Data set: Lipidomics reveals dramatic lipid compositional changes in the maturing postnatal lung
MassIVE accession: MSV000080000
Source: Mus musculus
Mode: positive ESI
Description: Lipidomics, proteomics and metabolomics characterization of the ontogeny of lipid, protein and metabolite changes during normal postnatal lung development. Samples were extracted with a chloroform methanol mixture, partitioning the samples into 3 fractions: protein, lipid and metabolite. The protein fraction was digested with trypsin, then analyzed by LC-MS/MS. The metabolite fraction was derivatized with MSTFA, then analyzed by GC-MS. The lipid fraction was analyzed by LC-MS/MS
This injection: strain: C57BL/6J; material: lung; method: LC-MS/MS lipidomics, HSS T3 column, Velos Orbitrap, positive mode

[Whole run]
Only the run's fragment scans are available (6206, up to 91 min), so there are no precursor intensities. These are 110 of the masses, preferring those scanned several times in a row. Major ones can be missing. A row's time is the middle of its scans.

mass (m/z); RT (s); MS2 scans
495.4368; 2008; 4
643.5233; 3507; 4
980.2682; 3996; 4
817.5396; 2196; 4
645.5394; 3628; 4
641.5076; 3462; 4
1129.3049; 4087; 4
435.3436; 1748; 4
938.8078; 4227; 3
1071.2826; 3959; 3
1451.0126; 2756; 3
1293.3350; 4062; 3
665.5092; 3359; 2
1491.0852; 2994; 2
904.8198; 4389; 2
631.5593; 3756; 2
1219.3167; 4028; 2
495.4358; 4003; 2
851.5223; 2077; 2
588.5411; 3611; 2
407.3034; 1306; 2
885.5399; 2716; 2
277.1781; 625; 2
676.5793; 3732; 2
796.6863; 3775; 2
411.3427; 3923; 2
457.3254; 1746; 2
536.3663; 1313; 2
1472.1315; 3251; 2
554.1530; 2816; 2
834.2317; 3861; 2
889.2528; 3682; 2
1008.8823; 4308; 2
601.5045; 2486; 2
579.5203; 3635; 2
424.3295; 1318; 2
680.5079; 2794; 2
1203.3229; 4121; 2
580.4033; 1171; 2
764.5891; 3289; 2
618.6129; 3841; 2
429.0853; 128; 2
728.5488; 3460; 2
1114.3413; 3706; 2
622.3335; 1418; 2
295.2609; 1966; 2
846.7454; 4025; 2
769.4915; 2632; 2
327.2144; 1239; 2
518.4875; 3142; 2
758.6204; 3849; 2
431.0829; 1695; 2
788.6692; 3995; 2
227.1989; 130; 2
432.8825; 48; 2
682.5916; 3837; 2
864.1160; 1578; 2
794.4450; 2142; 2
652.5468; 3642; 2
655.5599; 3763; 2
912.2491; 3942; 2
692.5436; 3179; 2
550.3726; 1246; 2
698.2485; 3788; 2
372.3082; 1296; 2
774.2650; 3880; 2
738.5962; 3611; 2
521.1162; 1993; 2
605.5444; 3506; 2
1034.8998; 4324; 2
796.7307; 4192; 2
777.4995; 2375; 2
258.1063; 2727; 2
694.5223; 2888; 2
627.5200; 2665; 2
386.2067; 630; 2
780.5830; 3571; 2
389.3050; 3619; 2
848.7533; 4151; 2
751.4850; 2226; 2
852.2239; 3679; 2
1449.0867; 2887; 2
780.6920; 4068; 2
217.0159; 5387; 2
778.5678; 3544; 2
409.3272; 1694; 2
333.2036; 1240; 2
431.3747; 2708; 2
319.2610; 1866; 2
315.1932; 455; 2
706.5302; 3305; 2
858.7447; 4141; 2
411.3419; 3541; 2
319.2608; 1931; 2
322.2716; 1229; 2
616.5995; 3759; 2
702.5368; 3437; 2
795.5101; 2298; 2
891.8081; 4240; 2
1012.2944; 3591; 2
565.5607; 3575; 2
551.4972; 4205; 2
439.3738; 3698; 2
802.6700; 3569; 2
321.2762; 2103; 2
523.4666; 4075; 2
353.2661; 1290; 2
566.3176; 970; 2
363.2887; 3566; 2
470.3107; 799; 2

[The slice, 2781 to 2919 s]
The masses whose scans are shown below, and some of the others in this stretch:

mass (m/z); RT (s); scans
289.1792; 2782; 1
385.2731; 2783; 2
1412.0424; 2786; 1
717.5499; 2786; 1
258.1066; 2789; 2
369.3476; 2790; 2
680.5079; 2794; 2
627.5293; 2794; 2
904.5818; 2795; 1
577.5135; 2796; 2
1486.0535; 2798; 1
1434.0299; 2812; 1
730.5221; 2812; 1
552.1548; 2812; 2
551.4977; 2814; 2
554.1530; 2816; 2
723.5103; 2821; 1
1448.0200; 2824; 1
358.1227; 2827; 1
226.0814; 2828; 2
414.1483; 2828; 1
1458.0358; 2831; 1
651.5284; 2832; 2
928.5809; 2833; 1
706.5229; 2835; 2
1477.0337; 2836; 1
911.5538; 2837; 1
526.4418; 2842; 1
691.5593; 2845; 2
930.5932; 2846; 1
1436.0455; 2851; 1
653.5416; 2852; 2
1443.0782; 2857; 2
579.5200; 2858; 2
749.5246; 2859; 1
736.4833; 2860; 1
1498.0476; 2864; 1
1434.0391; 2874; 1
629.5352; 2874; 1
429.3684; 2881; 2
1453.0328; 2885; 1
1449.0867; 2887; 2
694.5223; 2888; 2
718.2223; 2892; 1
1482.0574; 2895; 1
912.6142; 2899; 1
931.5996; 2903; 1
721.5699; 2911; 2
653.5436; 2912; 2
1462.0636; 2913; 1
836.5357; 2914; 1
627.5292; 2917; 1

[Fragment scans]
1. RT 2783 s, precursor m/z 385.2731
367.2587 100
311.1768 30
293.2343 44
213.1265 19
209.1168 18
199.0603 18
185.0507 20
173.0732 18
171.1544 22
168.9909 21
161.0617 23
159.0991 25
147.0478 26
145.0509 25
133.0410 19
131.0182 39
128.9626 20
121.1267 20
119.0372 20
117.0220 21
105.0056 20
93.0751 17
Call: Ion formula C25H37O3+; adduct and structure open. A better scan would help confirm this. Some main peaks are unassigned, so the spectrum may be mixed.

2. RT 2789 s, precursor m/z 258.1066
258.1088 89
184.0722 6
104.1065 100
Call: Best ion formula, uncertain: C8H21NO6P+.
Fragment ions: 258.1088 C8H21NO6P+ precursor; 184.0722 C5H15NO4P+; 104.1065 C5H14NO+

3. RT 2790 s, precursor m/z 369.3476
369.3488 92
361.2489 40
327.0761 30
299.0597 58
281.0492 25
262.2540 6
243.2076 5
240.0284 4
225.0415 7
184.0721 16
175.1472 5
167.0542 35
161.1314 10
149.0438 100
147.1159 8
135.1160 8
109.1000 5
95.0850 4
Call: By mass alone: 161.1314 C12H17+, 147.1159 C11H15+, 135.1160 C10H15+. No confident formula. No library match.

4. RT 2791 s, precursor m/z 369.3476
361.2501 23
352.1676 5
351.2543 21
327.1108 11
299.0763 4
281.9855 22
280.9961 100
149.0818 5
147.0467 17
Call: Reads as siloxane background ion. A better scan would help confirm this.

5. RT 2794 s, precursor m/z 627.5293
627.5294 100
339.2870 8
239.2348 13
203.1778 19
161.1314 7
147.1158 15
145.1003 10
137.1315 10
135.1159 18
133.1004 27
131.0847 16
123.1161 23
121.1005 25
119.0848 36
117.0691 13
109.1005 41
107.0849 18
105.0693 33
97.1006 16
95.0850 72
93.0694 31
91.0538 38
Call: Likely formula C41H72O5 ([M+H-H2O]+, ion C41H71O4+).
Fragment ions: 627.5294 C41H71O4+ precursor; 339.2870 C21H39O3+; 239.2348 C16H31O+; 203.1778 C15H23+; 161.1314 C12H17+; 147.1158 C11H15+; 145.1003 C11H13+; 137.1315 C10H17+; 135.1159 C10H15+; 133.1004 C10H13+; 131.0847 C10H11+; 123.1161 C9H15+; 121.1005 C9H13+; 119.0848 C9H11+; 117.0691 C9H9+; 109.1005 C8H13+; 107.0849 C8H11+; 105.0693 C8H9+; 97.1006 C7H13+; 95.0850 C7H11+; 93.0694 C7H9+; 91.0538 C7H7+

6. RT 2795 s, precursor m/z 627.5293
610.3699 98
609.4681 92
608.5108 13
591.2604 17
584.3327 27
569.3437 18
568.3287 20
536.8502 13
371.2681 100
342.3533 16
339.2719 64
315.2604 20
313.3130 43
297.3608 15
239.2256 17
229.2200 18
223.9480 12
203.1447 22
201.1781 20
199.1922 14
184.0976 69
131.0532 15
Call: Ion formula C41H71O4+; adduct and structure open. A better scan would help confirm this. Some main peaks are unassigned, so the spectrum may be mixed.

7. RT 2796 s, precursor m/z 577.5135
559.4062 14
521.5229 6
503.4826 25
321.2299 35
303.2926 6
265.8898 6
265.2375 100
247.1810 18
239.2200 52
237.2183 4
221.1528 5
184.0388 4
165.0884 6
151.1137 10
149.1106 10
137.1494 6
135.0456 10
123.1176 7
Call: Ion formula C37H69O4+; adduct and structure open. A better scan would help confirm this.

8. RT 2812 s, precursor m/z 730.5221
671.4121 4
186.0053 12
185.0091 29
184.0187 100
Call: Formula candidates: C40H76NO8S+, score 0.45. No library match.

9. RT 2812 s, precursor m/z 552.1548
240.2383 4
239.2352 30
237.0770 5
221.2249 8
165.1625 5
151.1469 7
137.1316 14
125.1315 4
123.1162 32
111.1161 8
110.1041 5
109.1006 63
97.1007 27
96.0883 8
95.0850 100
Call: By mass alone: 151.1469 C11H19+, 137.1316 C10H17+, 123.1162 C9H15+, 111.1161 C8H15+, 109.1006 C8H13+, 97.1007 C7H13+, 95.0850 C7H11+. Formula candidates: C20H31N3O13P+, score 0.17. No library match.

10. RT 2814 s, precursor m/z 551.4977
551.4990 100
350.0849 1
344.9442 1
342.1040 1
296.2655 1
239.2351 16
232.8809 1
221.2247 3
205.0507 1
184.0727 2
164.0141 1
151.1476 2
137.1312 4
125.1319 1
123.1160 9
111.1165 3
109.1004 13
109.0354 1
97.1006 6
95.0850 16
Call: Ion formula C35H67O4+; adduct and structure open.
Fragment ions: 551.4990 C35H67O4+ precursor; 239.2351 C16H31O+; 221.2247 C16H29+; 151.1476 C11H19+; 137.1312 C10H17+; 125.1319 C9H17+; 123.1160 C9H15+; 111.1165 C8H15+; 109.1004 C8H13+; 97.1006 C7H13+; 95.0850 C7H11+

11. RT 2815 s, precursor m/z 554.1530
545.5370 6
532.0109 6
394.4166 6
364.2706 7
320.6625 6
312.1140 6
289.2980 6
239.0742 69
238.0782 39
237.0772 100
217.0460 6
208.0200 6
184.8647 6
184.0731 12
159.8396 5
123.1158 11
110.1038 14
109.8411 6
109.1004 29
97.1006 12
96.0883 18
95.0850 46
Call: By mass alone: 123.1158 C9H15+, 109.1004 C8H13+, 97.1006 C7H13+, 95.0850 C7H11+. No confident formula. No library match.

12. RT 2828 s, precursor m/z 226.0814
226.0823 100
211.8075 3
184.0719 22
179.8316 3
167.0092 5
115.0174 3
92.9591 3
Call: Losses from the precursor: C2H2O to 184.0719, C3H9N to 167.0092. No confident formula. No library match.

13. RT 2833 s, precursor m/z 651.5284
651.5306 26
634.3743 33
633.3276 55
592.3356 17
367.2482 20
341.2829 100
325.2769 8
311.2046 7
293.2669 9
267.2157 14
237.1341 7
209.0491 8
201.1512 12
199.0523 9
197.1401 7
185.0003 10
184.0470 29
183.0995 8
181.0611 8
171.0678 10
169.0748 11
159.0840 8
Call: Ion formula C43H71O4+; adduct and structure open. A better scan would help confirm this. Some main peaks are unassigned, so the spectrum may be mixed.

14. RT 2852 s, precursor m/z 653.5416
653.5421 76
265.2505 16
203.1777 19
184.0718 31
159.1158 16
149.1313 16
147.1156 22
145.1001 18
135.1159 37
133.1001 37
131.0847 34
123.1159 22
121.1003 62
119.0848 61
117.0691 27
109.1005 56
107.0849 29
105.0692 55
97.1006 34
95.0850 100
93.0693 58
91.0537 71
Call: By mass alone: 159.1158 C12H15+, 149.1313 C11H17+, 147.1156 C11H15+, 145.1001 C11H13+, 135.1159 C10H15+, 133.1001 C10H13+, 131.0847 C10H11+, 123.1159 C9H15+, 121.1003 C9H13+, 119.0848 C9H11+, 117.0691 C9H9+, 109.1005 C8H13+, 107.0849 C8H11+, 105.0692 C8H9+, 97.1006 C7H13+, 95.0850 C7H11+, 93.0693 C7H9+, 91.0537 C7H7+. Formula candidates: C43H73O4+, score 0.20. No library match. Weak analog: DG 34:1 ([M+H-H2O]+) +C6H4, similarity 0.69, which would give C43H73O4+.

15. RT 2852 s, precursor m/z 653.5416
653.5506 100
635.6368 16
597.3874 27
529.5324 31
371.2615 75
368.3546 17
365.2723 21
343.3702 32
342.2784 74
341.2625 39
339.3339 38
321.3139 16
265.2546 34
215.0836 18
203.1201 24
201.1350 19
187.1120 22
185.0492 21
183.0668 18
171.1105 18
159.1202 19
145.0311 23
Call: Ion formula C43H73O4+; adduct and structure open. A better scan would help confirm this.

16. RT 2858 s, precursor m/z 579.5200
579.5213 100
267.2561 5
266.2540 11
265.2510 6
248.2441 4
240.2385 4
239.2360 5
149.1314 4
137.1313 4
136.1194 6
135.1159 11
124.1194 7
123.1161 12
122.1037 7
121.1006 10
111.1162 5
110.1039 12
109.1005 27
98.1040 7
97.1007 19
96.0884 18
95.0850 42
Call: Best ion formula, uncertain: C37H69O4+.

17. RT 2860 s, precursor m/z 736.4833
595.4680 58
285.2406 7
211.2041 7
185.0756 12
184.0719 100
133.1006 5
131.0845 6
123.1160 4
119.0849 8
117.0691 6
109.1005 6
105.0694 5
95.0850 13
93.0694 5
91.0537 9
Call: Ion formula C41H71NO8P+; adduct and structure open.
Fragment ions: 595.4680 C39H63O4+; 285.2406 C17H33O3+; 211.2041 C14H27O+; 184.0719 C5H15NO4P+; 133.1006 C10H13+; 131.0845 C10H11+; 123.1160 C9H15+; 119.0849 C9H11+; 117.0691 C9H9+; 109.1005 C8H13+; 105.0694 C8H9+; 95.0850 C7H11+; 93.0694 C7H9+; 91.0537 C7H7+

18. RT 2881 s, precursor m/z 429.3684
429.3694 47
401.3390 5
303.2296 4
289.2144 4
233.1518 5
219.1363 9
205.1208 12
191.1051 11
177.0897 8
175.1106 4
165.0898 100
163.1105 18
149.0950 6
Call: Ion formula C29H49O2+; adduct and structure open.
Fragment ions: 429.3694 C29H49O2+ precursor; 401.3390 C27H45O2+; 303.2296 C20H31O2+; 289.2144 C19H29O2+; 233.1518 C15H21O2+; 219.1363 C14H19O2+; 205.1208 C13H17O2+; 191.1051 C12H15O2+; 177.0897 C11H13O2+; 175.1106 C12H15O+; 165.0898 C10H13O2+; 163.1105 C11H15O+; 149.0950 C10H13O+

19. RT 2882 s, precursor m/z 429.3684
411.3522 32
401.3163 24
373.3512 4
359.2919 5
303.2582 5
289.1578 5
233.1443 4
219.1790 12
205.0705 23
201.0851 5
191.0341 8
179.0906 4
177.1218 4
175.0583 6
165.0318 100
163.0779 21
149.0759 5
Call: Best ion formula, uncertain: C29H49O2+. Some main peaks are unassigned, so the spectrum may be mixed.

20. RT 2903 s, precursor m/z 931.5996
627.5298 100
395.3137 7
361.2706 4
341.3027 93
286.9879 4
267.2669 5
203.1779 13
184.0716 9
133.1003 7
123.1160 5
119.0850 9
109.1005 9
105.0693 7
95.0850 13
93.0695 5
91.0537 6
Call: Best ion formula, uncertain: C49H89NO13P+. What was isolated is the M+1 isotope of that ion.

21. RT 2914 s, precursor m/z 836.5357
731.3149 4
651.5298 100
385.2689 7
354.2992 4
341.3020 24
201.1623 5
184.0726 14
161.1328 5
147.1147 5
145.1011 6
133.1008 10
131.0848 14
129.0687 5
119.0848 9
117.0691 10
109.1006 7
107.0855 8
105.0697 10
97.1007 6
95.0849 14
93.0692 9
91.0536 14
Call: PS 40:6, C46H78NO10P, [M+H]+; phosphatidylserine by its class-specific fragments. Only the total of carbons and double bonds is known.
Fragment ions: 385.2689 C18H42O6P+; 354.2992 C21H40NO3+; 341.3020 C21H41O3+; 201.1623 C15H21+; 145.1011 C11H13+; 133.1008 C10H13+; 131.0848 C10H11+; 129.0687 C10H9+; 119.0848 C9H11+; 117.0691 C9H9+; 109.1006 C8H13+; 107.0855 C8H11+; 105.0697 C8H9+; 97.1007 C7H13+; 95.0849 C7H11+; 93.0692 C7H9+; 91.0536 C7H7+

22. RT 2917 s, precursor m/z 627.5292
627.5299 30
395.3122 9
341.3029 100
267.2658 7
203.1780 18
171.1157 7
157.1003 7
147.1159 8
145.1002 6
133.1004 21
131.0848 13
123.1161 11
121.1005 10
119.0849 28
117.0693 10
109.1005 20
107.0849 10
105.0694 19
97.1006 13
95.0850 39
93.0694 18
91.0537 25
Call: Likely formula C41H72O5 ([M+H-H2O]+, ion C41H71O4+).
Fragment ions: 627.5299 C41H71O4+ precursor; 395.3122 C24H43O4+; 341.3029 C21H41O3+; 267.2658 C18H35O+; 203.1780 C15H23+; 171.1157 C13H15+; 157.1003 C12H13+; 147.1159 C11H15+; 145.1002 C11H13+; 133.1004 C10H13+; 131.0848 C10H11+; 123.1161 C9H15+; 121.1005 C9H13+; 119.0849 C9H11+; 117.0693 C9H9+; 109.1005 C8H13+; 107.0849 C8H11+; 105.0694 C8H9+; 97.1006 C7H13+; 95.0850 C7H11+; 93.0694 C7H9+; 91.0537 C7H7+

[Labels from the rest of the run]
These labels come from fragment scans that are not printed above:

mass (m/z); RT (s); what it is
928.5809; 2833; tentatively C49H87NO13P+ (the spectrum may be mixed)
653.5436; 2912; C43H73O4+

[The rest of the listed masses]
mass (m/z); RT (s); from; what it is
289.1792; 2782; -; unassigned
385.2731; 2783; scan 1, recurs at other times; probably C25H37O3+ (the spectrum may be mixed) (perhaps background, or a peak's tail)
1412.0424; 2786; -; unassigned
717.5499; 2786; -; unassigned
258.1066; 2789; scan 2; tentatively C8H21NO6P+
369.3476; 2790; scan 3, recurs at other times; unassigned (perhaps background, or a peak's tail)
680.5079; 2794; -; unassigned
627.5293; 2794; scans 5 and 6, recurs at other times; probably C41H72O5 [M+H-H2O]+ (perhaps background, or a peak's tail)
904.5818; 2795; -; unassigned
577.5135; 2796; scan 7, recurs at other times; probably C37H69O4+ (perhaps background, or a peak's tail)
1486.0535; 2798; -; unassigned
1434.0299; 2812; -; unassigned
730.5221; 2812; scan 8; unassigned
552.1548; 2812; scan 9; unassigned
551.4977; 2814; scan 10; C35H67O4+
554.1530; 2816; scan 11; unassigned
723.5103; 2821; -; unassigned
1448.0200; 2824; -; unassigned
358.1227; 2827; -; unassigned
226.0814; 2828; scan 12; unassigned
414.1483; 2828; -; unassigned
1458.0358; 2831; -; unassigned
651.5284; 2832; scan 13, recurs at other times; probably C43H71O4+ (the spectrum may be mixed) (perhaps background, or a peak's tail)
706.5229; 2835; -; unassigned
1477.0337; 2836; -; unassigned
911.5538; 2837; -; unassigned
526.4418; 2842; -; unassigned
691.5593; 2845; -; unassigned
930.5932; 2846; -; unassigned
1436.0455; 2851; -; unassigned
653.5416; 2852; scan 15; probably C43H73O4+
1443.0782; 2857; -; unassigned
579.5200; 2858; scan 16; perhaps an isotope peak of C37H69O4+
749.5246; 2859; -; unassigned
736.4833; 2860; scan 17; C41H71NO8P+
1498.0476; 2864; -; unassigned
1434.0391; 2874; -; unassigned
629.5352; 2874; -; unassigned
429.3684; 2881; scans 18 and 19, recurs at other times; C29H49O2+ (perhaps background, or a peak's tail)
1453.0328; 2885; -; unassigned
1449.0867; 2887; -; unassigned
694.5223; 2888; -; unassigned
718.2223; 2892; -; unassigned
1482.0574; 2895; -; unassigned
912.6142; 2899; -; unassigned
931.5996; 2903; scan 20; perhaps an isotope peak of C49H89NO13P+
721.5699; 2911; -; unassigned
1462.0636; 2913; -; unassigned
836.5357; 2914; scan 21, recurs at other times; PS 40:6, C46H78NO10P [M+H]+ (perhaps background, or a peak's tail)
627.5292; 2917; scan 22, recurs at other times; probably C41H72O5 [M+H-H2O]+ (perhaps background, or a peak's tail)